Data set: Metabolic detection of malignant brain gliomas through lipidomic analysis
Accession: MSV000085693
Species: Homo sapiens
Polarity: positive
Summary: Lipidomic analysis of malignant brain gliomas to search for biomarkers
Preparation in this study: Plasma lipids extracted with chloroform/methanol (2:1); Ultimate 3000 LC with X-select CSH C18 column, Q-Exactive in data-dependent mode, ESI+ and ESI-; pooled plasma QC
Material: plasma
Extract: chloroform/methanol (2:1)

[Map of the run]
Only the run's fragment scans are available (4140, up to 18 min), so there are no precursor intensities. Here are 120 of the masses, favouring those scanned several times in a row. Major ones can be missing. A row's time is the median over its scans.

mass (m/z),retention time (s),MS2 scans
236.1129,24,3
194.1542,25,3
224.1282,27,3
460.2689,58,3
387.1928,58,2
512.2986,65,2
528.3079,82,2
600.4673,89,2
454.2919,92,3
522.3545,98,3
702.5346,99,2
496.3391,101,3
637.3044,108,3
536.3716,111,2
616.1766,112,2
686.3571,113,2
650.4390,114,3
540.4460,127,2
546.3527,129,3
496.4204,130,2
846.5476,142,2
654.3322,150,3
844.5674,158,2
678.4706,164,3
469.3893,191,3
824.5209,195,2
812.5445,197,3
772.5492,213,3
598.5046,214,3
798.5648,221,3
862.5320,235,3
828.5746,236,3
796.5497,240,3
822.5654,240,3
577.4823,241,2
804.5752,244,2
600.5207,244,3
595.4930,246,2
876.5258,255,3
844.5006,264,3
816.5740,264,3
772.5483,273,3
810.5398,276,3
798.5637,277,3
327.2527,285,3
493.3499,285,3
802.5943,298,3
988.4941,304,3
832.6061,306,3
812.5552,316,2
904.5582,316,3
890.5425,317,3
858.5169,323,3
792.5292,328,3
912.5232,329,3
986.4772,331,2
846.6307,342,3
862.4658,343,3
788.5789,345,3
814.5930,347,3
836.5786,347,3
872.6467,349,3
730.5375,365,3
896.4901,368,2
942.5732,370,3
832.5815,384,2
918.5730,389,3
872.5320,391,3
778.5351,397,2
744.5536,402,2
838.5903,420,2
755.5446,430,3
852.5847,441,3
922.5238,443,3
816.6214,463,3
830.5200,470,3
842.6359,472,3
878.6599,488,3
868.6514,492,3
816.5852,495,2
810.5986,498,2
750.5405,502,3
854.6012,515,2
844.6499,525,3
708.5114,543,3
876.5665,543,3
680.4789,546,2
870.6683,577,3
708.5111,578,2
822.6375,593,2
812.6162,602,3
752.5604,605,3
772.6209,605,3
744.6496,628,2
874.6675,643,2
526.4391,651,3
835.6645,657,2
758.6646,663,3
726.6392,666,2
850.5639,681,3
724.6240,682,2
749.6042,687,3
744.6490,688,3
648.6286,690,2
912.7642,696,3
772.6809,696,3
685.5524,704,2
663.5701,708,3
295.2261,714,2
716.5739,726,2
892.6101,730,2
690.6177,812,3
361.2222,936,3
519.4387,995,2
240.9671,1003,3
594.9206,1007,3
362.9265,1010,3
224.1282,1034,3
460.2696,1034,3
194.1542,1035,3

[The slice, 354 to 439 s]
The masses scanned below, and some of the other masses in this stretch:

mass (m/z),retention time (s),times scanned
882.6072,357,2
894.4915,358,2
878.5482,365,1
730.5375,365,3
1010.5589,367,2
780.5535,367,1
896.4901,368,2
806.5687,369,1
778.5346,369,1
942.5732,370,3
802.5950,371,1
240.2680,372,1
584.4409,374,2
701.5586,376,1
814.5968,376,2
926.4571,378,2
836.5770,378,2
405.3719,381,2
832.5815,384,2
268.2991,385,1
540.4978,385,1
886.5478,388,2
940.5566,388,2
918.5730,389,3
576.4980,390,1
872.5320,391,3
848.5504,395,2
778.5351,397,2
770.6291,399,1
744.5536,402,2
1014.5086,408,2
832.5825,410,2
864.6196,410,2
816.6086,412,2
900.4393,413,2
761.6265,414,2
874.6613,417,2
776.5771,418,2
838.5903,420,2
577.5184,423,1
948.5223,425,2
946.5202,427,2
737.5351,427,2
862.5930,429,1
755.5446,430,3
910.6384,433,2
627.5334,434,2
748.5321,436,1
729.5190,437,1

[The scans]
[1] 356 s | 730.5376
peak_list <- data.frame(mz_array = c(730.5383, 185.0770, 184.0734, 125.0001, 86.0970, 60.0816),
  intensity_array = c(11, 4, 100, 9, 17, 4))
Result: PC 32:2, C40H76NO8P, [M+H]+; phosphatidylcholine by its class-specific fragments.
Assigned peaks:
86.0970: C5H12N+
125.0001: C2H6O4P+
730.5383: precursor

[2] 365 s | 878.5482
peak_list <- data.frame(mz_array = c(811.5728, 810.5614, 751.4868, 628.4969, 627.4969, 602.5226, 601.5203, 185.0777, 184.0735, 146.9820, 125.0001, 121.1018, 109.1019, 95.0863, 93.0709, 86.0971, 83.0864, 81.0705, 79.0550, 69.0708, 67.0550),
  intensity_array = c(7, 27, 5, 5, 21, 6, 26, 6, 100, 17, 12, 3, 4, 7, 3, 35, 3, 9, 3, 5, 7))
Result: By mass alone: 95.0863 C7H11+, 86.0971 C5H12N+, 81.0705 C6H9+, 67.0550 C5H7+.

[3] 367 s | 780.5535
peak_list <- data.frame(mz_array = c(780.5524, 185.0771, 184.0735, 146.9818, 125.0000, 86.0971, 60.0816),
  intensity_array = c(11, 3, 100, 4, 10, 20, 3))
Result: C44H79NO8P+; most likely C44H78NO8P as [M+H]+. No structure assigned. Estimated probability 0.99.
Assigned peaks:
86.0971: C5H12N+
125.0000: C2H6O4P+
780.5524: precursor

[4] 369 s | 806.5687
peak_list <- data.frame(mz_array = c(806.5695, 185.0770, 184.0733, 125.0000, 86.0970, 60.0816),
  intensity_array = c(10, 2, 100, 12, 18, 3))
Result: Lipid: PC 38:6 (C46H80NO8P, [M+H]+). Only the total of carbons and double bonds is known.
Assigned peaks:
86.0970: C5H12N+
125.0000: C2H6O4P+
806.5695: precursor

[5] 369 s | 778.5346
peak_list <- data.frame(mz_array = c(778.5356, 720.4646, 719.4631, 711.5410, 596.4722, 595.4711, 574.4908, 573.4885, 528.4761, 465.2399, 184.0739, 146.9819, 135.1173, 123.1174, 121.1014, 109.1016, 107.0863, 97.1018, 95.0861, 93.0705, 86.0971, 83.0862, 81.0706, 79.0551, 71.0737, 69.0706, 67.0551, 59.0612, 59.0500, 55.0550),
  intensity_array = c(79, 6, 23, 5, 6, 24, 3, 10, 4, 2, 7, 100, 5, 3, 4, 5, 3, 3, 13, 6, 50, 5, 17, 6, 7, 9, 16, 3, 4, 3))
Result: C42H78NNaO8P+; most likely C42H78NO8P as [M+Na]+. No structure assigned. Estimated probability 0.92. Class: Glycerophospholipids.
Assigned peaks:
67.0551: C5H7+
69.0706: C5H9+
79.0551: C6H7+
81.0706: C6H9+
83.0862: C6H11+
86.0971: C5H12N+
93.0705: C7H9+
95.0861: C7H11+
109.1016: C8H13+
121.1014: C9H13+
135.1173: C10H15+
146.9819: C2H5NaO4P+
719.4631: C39H69NaO8P+ (C3H9N lost)
778.5356: precursor

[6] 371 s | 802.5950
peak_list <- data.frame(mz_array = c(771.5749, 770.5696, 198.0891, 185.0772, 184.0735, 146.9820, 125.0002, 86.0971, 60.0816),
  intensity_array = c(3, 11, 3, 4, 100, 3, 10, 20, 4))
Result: Lipid PC 36:2;O (C44H84NO9P, [M+H]+); chains and positions are not fixed. Estimated probability 0.92.
Assigned peaks:
60.0816: C3H10N+
86.0971: C5H12N+
125.0002: C2H6O4P+
770.5696: C43H81NO8P+ (CH4O lost)

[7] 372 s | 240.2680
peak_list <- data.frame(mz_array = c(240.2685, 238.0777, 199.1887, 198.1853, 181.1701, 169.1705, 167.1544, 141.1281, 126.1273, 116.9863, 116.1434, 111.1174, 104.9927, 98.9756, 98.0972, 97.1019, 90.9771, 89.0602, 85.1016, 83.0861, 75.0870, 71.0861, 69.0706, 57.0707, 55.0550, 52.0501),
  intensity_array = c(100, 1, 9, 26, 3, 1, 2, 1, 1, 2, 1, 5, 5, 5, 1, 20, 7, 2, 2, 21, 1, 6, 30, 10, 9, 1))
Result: Composition C16H34N+; not identified further. Estimated probability 1.00.
Assigned peaks:
55.0550: C4H7+
57.0707: C4H9+
69.0706: C5H9+
71.0861: C5H11+
83.0861: C6H11+
85.1016: C6H13+
97.1019: C7H13+
98.0972: C6H12N+
111.1174: C8H15+
116.1434: C7H18N+
126.1273: C8H16N+
240.2685: precursor

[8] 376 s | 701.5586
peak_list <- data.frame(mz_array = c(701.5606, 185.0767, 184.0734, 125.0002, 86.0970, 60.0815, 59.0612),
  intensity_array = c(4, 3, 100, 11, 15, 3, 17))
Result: sphingomyelin; SM 34:2;O2; C39H77N2O6P; [M+H]+. Sum composition; the individual chains are not resolved.
Assigned peaks:
59.0612: C2H7N2+
86.0970: C5H12N+
125.0002: C2H6O4P+
701.5606: precursor

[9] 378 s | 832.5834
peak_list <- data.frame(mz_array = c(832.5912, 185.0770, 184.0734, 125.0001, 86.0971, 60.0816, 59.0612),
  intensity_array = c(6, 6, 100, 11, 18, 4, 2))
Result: Fragments are those of a phosphatidylcholine. Mass fits PC 40:7, C48H82NO8P, as [M+H]+.
Assigned peaks:
86.0971: C5H12N+
125.0001: C2H6O4P+
832.5912: precursor

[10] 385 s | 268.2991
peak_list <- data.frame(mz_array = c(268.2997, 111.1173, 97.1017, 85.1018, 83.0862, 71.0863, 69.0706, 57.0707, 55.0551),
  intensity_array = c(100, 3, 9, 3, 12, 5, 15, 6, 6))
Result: Composition C18H38N+; not identified further. Estimated probability 1.00.
Assigned peaks:
55.0551: C4H7+
57.0707: C4H9+
69.0706: C5H9+
71.0863: C5H11+
83.0862: C6H11+
85.1018: C6H13+
97.1017: C7H13+
111.1173: C8H15+
268.2997: precursor

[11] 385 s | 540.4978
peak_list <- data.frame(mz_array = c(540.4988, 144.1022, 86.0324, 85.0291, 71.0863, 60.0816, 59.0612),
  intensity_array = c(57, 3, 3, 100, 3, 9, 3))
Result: CAR 26:0, C33H65NO4, [M+H]+; acylcarnitine by its class-specific fragments.
Assigned peaks:
60.0816: C3H10N+
85.0291: C4H5O2+
540.4988: precursor

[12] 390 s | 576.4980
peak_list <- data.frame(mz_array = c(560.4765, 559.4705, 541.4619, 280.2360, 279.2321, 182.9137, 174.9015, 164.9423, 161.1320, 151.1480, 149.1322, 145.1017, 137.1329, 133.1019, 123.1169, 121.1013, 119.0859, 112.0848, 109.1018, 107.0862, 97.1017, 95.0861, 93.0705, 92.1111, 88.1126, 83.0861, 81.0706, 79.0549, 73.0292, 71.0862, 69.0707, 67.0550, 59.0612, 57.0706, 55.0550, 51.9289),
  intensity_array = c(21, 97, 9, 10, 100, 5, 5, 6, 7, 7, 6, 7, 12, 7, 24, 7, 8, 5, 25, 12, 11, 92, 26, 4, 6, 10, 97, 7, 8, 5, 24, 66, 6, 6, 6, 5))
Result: C36H66NO4+; most likely C36H62O4 as [M+NH4]+. No structure assigned. Estimated probability 0.80.
Possible structures for C36H62O4 [M+NH4]+ (probability):
CCCCCC=CCC=CCCCCCCCC(=O)OC(C=CC=CCCCCCCCC(=O)O)CCCCC 7%
CCCCCC=CCC=CCCCCCCCC(=O)OC(CCCCCCC=CCC=CCCCCC)C(=O)O 6%
other 87%
Assigned peaks:
55.0550: C4H7+
57.0706: C4H9+
67.0550: C5H7+
69.0707: C5H9+
71.0862: C5H11+
73.0292: C3H5O2+
79.0549: C6H7+
81.0706: C6H9+
83.0861: C6H11+
93.0705: C7H9+
95.0861: C7H11+
97.1017: C7H13+
107.0862: C8H11+
109.1018: C8H13+
119.0859: C9H11+
121.1013: C9H13+
123.1169: C9H15+
133.1019: C10H13+
137.1329: C10H17+
145.1017: C11H13+
149.1322: C11H17+
151.1480: C11H19+
279.2321: C18H31O2+
541.4619: C36H61O3+ (H2O + NH3 lost)

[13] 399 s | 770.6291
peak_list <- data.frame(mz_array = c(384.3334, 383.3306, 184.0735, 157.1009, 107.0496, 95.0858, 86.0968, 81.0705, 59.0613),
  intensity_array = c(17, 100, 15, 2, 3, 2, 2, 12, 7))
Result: By mass alone: 81.0705 C6H9+, 59.0613 C2H7N2+.

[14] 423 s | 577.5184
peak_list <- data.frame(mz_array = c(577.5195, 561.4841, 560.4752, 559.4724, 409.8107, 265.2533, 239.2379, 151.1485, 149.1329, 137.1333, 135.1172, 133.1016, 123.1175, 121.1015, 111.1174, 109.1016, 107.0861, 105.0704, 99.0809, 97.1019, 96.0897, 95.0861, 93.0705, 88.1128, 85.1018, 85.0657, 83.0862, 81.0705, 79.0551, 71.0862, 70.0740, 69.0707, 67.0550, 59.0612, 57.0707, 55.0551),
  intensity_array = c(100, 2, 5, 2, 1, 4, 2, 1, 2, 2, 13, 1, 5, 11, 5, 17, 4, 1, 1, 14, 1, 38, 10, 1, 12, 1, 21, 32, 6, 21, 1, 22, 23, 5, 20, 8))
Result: Tentative composition C37H69O4+.
Assigned peaks:
55.0551: C4H7+
57.0707: C4H9+
67.0550: C5H7+
69.0707: C5H9+
71.0862: C5H11+
79.0551: C6H7+
81.0705: C6H9+
83.0862: C6H11+
85.1018: C6H13+
93.0705: C7H9+
95.0861: C7H11+
97.1019: C7H13+
107.0861: C8H11+
109.1016: C8H13+
111.1174: C8H15+
121.1015: C9H13+
123.1175: C9H15+
135.1172: C10H15+
137.1333: C10H17+
149.1329: C11H17+
239.2379: C16H31O+
265.2533: C18H33O+
577.5195: precursor

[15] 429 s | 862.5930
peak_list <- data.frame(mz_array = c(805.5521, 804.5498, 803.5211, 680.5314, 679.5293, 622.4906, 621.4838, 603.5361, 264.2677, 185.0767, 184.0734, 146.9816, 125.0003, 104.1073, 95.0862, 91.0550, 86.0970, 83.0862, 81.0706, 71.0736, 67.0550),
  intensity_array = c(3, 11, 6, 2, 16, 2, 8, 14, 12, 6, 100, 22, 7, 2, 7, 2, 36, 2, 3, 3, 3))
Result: By mass alone: 95.0862 C7H11+, 86.0970 C5H12N+.

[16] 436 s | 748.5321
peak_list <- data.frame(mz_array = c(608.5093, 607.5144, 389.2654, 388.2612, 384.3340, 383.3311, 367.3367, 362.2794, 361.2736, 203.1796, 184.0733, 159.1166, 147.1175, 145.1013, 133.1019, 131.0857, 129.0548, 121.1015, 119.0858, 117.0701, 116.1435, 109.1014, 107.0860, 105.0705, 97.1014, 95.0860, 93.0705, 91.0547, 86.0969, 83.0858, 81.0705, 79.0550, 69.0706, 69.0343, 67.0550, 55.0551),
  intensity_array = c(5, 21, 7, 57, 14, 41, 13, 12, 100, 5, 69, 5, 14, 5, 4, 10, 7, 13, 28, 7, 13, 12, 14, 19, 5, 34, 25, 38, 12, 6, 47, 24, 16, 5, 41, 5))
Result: Composition C43H75NO7P+; not identified further. Estimated probability 0.99.
Assigned peaks:
55.0551: C4H7+
67.0550: C5H7+
69.0343: C4H5O+
69.0706: C5H9+
79.0550: C6H7+
81.0705: C6H9+
83.0858: C6H11+
86.0969: C5H12N+
91.0547: C7H7+
93.0705: C7H9+
95.0860: C7H11+
97.1014: C7H13+
105.0705: C8H9+
107.0860: C8H11+
109.1014: C8H13+
116.1435: C7H18N+
117.0701: C9H9+
119.0858: C9H11+
121.1015: C9H13+
129.0548: C6H9O3+
131.0857: C10H11+
133.1019: C10H13+
145.1013: C11H13+
147.1175: C11H15+
159.1166: C12H15+
203.1796: C15H23+
361.2736: C23H37O3+
367.3367: C27H43+
383.3311: C27H43O+
388.2612: C20H39NO4P+
607.5144: C41H67O3+
608.5093: C40H66NO3+

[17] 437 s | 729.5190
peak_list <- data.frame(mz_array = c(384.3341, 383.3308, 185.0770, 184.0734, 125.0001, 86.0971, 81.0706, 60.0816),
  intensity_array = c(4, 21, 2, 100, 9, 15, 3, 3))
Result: By mass alone: 86.0971 C5H12N+. Candidate ion formulas, none certain: C39H74N2O8P+ 0.08.

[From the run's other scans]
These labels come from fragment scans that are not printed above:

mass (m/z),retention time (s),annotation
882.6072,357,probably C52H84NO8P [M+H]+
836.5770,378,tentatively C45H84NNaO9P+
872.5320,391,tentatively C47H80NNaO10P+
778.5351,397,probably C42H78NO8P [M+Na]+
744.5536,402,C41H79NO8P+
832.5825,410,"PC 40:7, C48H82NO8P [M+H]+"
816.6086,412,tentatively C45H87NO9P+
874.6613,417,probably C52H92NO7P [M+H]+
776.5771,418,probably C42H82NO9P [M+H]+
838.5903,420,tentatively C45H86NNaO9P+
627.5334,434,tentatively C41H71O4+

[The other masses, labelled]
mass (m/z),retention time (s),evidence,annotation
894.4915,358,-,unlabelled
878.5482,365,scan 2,unlabelled
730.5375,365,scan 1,"PC 32:2, C40H76NO8P [M+H]+"
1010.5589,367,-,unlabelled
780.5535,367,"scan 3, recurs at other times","probably C44H78NO8P [M+H]+ (perhaps background, or a peak's tail)"
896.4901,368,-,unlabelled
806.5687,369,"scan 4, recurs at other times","PC 38:6, C46H80NO8P [M+H]+ (perhaps background, or a peak's tail)"
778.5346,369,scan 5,probably C42H78NO8P [M+Na]+
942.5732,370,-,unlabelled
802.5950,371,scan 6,"PC 36:2;O, C44H84NO9P [M+H]+"
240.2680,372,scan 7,C16H34N+
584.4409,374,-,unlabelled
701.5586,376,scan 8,"SM 34:2;O2, C39H77N2O6P [M+H]+"
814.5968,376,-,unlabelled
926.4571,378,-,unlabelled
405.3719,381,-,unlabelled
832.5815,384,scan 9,"PC 40:7, C48H82NO8P [M+H]+"
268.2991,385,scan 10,C18H38N+
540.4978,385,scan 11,"CAR 26:0, C33H65NO4 [M+H]+"
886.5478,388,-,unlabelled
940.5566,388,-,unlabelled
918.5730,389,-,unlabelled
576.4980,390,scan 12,probably C36H62O4 [M+NH4]+
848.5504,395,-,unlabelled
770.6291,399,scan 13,unlabelled
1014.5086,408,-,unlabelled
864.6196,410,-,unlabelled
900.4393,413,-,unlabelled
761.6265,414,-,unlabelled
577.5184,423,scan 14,tentatively C37H69O4+
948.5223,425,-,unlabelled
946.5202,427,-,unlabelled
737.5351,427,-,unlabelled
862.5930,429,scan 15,unlabelled
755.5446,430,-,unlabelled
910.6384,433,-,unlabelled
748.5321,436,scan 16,C43H75NO7P+
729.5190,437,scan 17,unlabelled